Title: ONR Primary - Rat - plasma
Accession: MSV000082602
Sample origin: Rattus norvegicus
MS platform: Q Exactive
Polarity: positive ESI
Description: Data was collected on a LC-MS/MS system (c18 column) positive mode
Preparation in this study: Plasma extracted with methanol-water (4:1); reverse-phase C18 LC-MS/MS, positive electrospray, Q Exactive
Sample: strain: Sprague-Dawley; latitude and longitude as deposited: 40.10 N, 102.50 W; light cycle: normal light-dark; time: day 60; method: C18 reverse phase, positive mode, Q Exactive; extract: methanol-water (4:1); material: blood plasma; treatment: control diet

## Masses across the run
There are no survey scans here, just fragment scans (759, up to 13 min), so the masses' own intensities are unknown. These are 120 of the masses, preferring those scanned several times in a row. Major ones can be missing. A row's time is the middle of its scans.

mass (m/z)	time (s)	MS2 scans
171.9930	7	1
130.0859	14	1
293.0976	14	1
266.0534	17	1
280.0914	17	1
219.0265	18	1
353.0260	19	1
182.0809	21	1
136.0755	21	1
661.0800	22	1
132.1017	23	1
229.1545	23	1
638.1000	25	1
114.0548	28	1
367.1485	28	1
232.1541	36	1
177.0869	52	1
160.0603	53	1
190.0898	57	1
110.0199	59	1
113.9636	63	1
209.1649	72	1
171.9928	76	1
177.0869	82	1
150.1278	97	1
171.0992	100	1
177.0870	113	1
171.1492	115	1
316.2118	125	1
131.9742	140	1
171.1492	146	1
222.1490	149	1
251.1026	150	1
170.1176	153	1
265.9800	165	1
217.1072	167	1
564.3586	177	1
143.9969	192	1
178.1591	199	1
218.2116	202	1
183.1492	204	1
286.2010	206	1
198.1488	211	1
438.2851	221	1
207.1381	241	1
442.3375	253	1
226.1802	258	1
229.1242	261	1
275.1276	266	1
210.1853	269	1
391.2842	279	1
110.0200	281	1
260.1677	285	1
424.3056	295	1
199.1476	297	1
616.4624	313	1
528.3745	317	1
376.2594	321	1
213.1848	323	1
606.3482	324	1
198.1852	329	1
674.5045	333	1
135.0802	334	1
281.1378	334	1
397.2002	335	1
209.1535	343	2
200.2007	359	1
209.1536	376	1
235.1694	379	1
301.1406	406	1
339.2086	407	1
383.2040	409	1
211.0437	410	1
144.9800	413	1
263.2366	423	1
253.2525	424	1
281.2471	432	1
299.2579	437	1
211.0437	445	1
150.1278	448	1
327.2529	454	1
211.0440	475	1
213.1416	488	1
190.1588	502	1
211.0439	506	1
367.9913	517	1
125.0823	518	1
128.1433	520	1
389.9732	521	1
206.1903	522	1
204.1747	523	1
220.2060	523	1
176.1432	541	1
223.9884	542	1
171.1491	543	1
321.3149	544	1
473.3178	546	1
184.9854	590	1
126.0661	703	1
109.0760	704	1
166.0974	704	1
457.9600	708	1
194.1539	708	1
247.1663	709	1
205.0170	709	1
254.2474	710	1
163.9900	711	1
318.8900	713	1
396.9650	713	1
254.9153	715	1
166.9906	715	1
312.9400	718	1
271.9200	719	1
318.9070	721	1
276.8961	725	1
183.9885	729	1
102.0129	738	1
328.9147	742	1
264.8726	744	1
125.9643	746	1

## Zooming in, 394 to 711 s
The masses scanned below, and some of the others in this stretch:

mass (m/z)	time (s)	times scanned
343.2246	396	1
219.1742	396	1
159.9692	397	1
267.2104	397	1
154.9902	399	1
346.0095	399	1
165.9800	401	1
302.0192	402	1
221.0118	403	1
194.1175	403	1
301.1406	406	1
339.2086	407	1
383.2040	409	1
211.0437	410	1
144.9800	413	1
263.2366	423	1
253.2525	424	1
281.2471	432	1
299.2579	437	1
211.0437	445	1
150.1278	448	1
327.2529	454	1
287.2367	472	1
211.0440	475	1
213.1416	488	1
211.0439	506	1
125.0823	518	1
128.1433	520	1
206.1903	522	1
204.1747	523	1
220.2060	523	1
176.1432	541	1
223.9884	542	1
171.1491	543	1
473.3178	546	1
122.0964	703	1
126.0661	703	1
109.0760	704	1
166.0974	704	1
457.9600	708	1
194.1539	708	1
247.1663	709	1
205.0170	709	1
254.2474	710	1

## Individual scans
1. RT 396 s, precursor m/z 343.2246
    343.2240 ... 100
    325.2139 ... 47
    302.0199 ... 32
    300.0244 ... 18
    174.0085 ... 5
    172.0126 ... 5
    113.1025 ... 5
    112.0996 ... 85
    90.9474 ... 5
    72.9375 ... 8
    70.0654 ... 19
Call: Losses from the precursor: H2O to 325.2139. Fragments with one fitting formula: 70.0654 C4H8N+. Possible markers: 70.0654 (proline immonium).

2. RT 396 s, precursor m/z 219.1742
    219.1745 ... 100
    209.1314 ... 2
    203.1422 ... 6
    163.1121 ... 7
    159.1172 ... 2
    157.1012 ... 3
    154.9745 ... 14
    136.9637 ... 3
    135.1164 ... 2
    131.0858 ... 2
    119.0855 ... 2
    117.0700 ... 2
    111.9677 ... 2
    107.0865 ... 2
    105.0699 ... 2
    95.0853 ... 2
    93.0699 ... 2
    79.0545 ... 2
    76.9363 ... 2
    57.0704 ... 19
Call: Likely formula C15H22O ([M+H]+, ion C15H23O+).
Peaks:
57.0704 C4H9+
79.0545 C6H7+
93.0699 C7H9+
95.0853 C7H11+
105.0699 C8H9+
107.0865 C8H11+
117.0700 C9H9+
119.0855 C9H11+
131.0858 C10H11+ loss of C5H12O
135.1164 C10H15+ loss of C5H8O
157.1012 C12H13+
159.1172 C12H15+ loss of C3H8O
163.1121 C11H15O+ loss of C4H8
203.1422 C14H19O+ loss of CH4
219.1745 precursor
Ranked candidates for C15H22O [M+H]+:
3,5-Di-tert-butylbenzaldehyde, CC(C)(C)c1cc(C=O)cc(C(C)(C)C)c1, p=0.22
C=C1C=C(C(C)(C)C)C(=O)C(C(C)(C)C)=C1, p=0.10
none of these, p=0.68

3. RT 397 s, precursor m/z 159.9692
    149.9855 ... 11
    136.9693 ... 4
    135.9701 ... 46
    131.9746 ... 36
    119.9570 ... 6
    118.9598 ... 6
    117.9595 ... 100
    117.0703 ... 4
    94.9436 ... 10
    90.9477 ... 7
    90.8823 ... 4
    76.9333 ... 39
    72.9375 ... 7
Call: Reads as inorganic or metal-containing ion.

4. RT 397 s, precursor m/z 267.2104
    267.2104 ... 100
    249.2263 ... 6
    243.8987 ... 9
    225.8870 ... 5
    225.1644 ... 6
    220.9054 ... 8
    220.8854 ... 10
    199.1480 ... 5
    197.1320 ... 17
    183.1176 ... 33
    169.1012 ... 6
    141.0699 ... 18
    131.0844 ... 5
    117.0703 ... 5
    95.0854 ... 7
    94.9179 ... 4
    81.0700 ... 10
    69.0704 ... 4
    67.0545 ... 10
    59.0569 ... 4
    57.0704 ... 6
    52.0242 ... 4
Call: Tentative composition C20H27+.
Peaks:
57.0704 C4H9+
67.0545 C5H7+
69.0704 C5H9+
81.0700 C6H9+
95.0854 C7H11+
117.0703 C9H9+
141.0699 C11H9+
169.1012 C13H13+ loss of C7H14
183.1176 C14H15+ loss of C6H12
197.1320 C15H17+ loss of C5H10
199.1480 C15H19+ loss of C5H8
225.1644 C17H21+ loss of C3H6
267.2104 precursor

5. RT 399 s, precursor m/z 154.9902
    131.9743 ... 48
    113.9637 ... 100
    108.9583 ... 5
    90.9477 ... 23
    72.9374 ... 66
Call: Reads as inorganic or metal-containing ion.

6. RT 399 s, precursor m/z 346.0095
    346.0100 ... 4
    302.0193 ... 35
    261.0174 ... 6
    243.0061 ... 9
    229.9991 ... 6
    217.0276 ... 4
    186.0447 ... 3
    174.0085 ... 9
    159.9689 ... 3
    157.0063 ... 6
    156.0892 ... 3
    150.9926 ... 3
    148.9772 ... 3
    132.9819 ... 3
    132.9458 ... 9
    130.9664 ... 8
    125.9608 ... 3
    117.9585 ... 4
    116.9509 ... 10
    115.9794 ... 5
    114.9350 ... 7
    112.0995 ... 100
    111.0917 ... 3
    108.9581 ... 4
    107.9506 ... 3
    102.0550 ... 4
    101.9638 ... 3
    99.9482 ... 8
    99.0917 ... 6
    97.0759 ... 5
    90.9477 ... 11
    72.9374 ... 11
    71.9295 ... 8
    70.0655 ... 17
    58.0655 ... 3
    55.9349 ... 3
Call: Probably not a sample metabolite as such: iron adduct ion, FeC10H14N2O8+.

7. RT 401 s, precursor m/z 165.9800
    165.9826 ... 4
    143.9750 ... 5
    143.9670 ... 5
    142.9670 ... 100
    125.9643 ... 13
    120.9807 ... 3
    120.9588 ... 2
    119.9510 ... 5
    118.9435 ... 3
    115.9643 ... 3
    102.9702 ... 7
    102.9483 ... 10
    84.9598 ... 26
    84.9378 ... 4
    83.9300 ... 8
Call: Reads as inorganic or metal-containing ion.

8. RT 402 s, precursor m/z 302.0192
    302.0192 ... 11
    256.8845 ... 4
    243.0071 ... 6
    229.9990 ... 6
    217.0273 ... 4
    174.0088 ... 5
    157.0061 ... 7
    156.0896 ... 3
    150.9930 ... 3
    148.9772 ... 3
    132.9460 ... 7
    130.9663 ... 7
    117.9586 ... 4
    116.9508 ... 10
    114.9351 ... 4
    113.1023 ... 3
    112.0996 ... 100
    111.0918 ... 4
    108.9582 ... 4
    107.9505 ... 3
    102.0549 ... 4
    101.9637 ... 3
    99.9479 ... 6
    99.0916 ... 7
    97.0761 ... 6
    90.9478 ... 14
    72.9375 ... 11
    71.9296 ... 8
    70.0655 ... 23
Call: Fragments with one fitting formula: 99.0916 C5H11N2+, 97.0761 C5H9N2+, 70.0655 C4H8N+. Possible markers: 70.0655 (proline immonium).

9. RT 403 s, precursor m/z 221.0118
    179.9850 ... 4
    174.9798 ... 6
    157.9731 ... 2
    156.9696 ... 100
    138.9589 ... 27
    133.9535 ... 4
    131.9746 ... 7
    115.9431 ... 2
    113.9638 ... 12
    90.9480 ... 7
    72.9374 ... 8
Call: Reads as inorganic or metal-containing ion.

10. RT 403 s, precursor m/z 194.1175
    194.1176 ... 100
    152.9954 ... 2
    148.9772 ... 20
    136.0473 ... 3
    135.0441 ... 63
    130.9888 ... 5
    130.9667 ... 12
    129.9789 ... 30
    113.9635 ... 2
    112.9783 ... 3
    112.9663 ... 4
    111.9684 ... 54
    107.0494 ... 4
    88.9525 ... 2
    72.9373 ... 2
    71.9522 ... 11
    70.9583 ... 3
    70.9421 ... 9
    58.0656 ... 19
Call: [M]+ of C11H16NO2; best candidate, uncertain: (4-carboxyphenyl)methyl-trimethylazanium, C[N+](C)(C)Cc1ccc(C(=O)O)cc1.

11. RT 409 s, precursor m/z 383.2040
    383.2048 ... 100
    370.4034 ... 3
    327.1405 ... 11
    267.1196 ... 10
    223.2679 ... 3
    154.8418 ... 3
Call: [M+Na]+ of C18H32O7; best candidate, uncertain: Tributyl citrate, CCCCOC(=O)CC(O)(CC(=O)OCCCC)C(=O)OCCCC.
Peaks:
267.1196 C12H20NaO5+
327.1405 C14H24NaO7+ loss of C4H8
383.2048 precursor
Ranked candidates for C18H32O7 [M+Na]+:
Tributyl citrate, CCCCOC(=O)CC(O)(CC(=O)OCCCC)C(=O)OCCCC, p=0.68
tris(2-methylpropyl) 2-hydroxypropane-1,2,3-tricarboxylate, CC(C)COC(=O)CC(O)(CC(=O)OCC(C)C)C(=O)OCC(C)C, p=0.08
tributan-2-yl 2-hydroxypropane-1,2,3-tricarboxylate, CCC(C)OC(=O)CC(O)(CC(=O)OC(C)CC)C(=O)OC(C)CC, p=0.05
none of these, p=0.19

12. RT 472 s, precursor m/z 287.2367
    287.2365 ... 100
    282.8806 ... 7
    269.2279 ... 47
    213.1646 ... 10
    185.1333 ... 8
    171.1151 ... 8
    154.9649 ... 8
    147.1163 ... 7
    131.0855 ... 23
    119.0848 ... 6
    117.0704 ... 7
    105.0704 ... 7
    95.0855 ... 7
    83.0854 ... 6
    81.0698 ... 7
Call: Composition C20H31O+; not identified further.
Peaks:
81.0698 C6H9+
83.0854 C6H11+
95.0855 C7H11+
105.0704 C8H9+
117.0704 C9H9+
119.0848 C9H11+
131.0855 C10H11+
147.1163 C11H15+
185.1333 C14H17+
213.1646 C16H21+ loss of C4H10O
287.2365 precursor

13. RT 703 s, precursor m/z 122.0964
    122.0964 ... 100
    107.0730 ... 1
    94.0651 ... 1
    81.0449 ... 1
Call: Likely formula C8H11N ([M+H]+, ion C8H12N+).
Peaks:
94.0651 C6H8N+ loss of C2H4
107.0730 C7H9N+•
122.0964 precursor
Ranked candidates for C8H11N [M+H]+:
5-Ethyl-2-methylpyridine, CCc1ccc(C)nc1, p=0.35
2-Ethylaniline, CCc1ccccc1N, p=0.18
N-ethylaniline, CCNc1ccccc1, p=0.13
none of these, p=0.34

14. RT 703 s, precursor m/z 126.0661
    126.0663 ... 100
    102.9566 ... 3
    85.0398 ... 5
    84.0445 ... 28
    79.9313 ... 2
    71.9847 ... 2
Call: Likely formula C5H7N3O ([M+H]+, ion C5H8N3O+).
Peaks:
84.0445 C4H6NO+ loss of CH2N2
85.0398 C3H5N2O+ loss of C2H3N
126.0663 precursor
Ranked candidates for C5H7N3O [M+H]+:
2-amino-4-hydroxy-6-methylpyrimidine, Cc1cc(O)nc(N)n1, p=0.21
none of these, p=0.79

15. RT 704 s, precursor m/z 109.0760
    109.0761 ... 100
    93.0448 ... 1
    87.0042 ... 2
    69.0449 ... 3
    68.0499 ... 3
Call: Composition C6H9N2+; not identified further.
Peaks:
68.0499 C4H6N+ loss of C2H3N
69.0449 C3H5N2+ loss of C3H4
93.0448 C5H5N2+ loss of CH4
109.0761 precursor

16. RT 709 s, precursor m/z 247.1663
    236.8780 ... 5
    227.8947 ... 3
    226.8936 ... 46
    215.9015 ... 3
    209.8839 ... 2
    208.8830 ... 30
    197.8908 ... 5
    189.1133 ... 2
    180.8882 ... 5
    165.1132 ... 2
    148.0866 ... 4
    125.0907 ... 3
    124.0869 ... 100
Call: Composition C12H19N6+; not identified further. Another ion of the same compound would help confirm this.
Peaks:
124.0869 C6H10N3+

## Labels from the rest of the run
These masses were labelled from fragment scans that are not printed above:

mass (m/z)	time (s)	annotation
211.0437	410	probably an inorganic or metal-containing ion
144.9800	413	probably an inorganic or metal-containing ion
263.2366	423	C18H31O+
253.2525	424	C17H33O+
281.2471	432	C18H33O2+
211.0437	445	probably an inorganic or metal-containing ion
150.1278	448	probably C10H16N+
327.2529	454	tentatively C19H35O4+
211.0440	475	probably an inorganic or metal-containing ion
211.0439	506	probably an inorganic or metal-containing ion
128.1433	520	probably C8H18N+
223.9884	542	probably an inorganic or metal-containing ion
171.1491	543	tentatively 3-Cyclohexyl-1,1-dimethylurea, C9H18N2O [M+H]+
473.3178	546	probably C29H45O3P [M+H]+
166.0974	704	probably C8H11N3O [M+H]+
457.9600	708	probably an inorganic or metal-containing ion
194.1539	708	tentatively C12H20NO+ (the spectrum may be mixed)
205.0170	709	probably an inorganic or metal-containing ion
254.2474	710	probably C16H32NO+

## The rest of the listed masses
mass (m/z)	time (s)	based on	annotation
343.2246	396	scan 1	unlabelled
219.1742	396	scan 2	probably C15H22O [M+H]+
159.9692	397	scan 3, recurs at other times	probably an inorganic or metal-containing ion (perhaps background, or a peak's tail)
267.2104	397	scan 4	tentatively C20H27+
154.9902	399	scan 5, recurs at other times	probably an inorganic or metal-containing ion (perhaps background, or a peak's tail)
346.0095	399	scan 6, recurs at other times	probably an iron adduct ion (perhaps background, or a peak's tail)
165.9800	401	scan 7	probably an inorganic or metal-containing ion
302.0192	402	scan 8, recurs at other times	unlabelled (perhaps background, or a peak's tail)
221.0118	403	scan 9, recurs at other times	probably an inorganic or metal-containing ion (perhaps background, or a peak's tail)
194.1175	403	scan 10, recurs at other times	tentatively (4-carboxyphenyl)methyl-trimethylazanium, C11H16NO2 [M]+, usually a lab contaminant (perhaps background, or a peak's tail)
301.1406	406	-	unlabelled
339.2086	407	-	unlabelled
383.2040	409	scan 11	tentatively Tributyl citrate, C18H32O7 [M+Na]+, usually a lab contaminant
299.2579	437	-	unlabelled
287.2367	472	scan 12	C20H31O+
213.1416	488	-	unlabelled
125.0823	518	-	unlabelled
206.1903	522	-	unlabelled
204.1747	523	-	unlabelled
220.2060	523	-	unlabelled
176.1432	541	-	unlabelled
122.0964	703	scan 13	probably C8H11N [M+H]+
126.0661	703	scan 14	probably C5H7N3O [M+H]+
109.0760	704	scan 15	C6H9N2+
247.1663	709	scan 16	probably C12H19N6+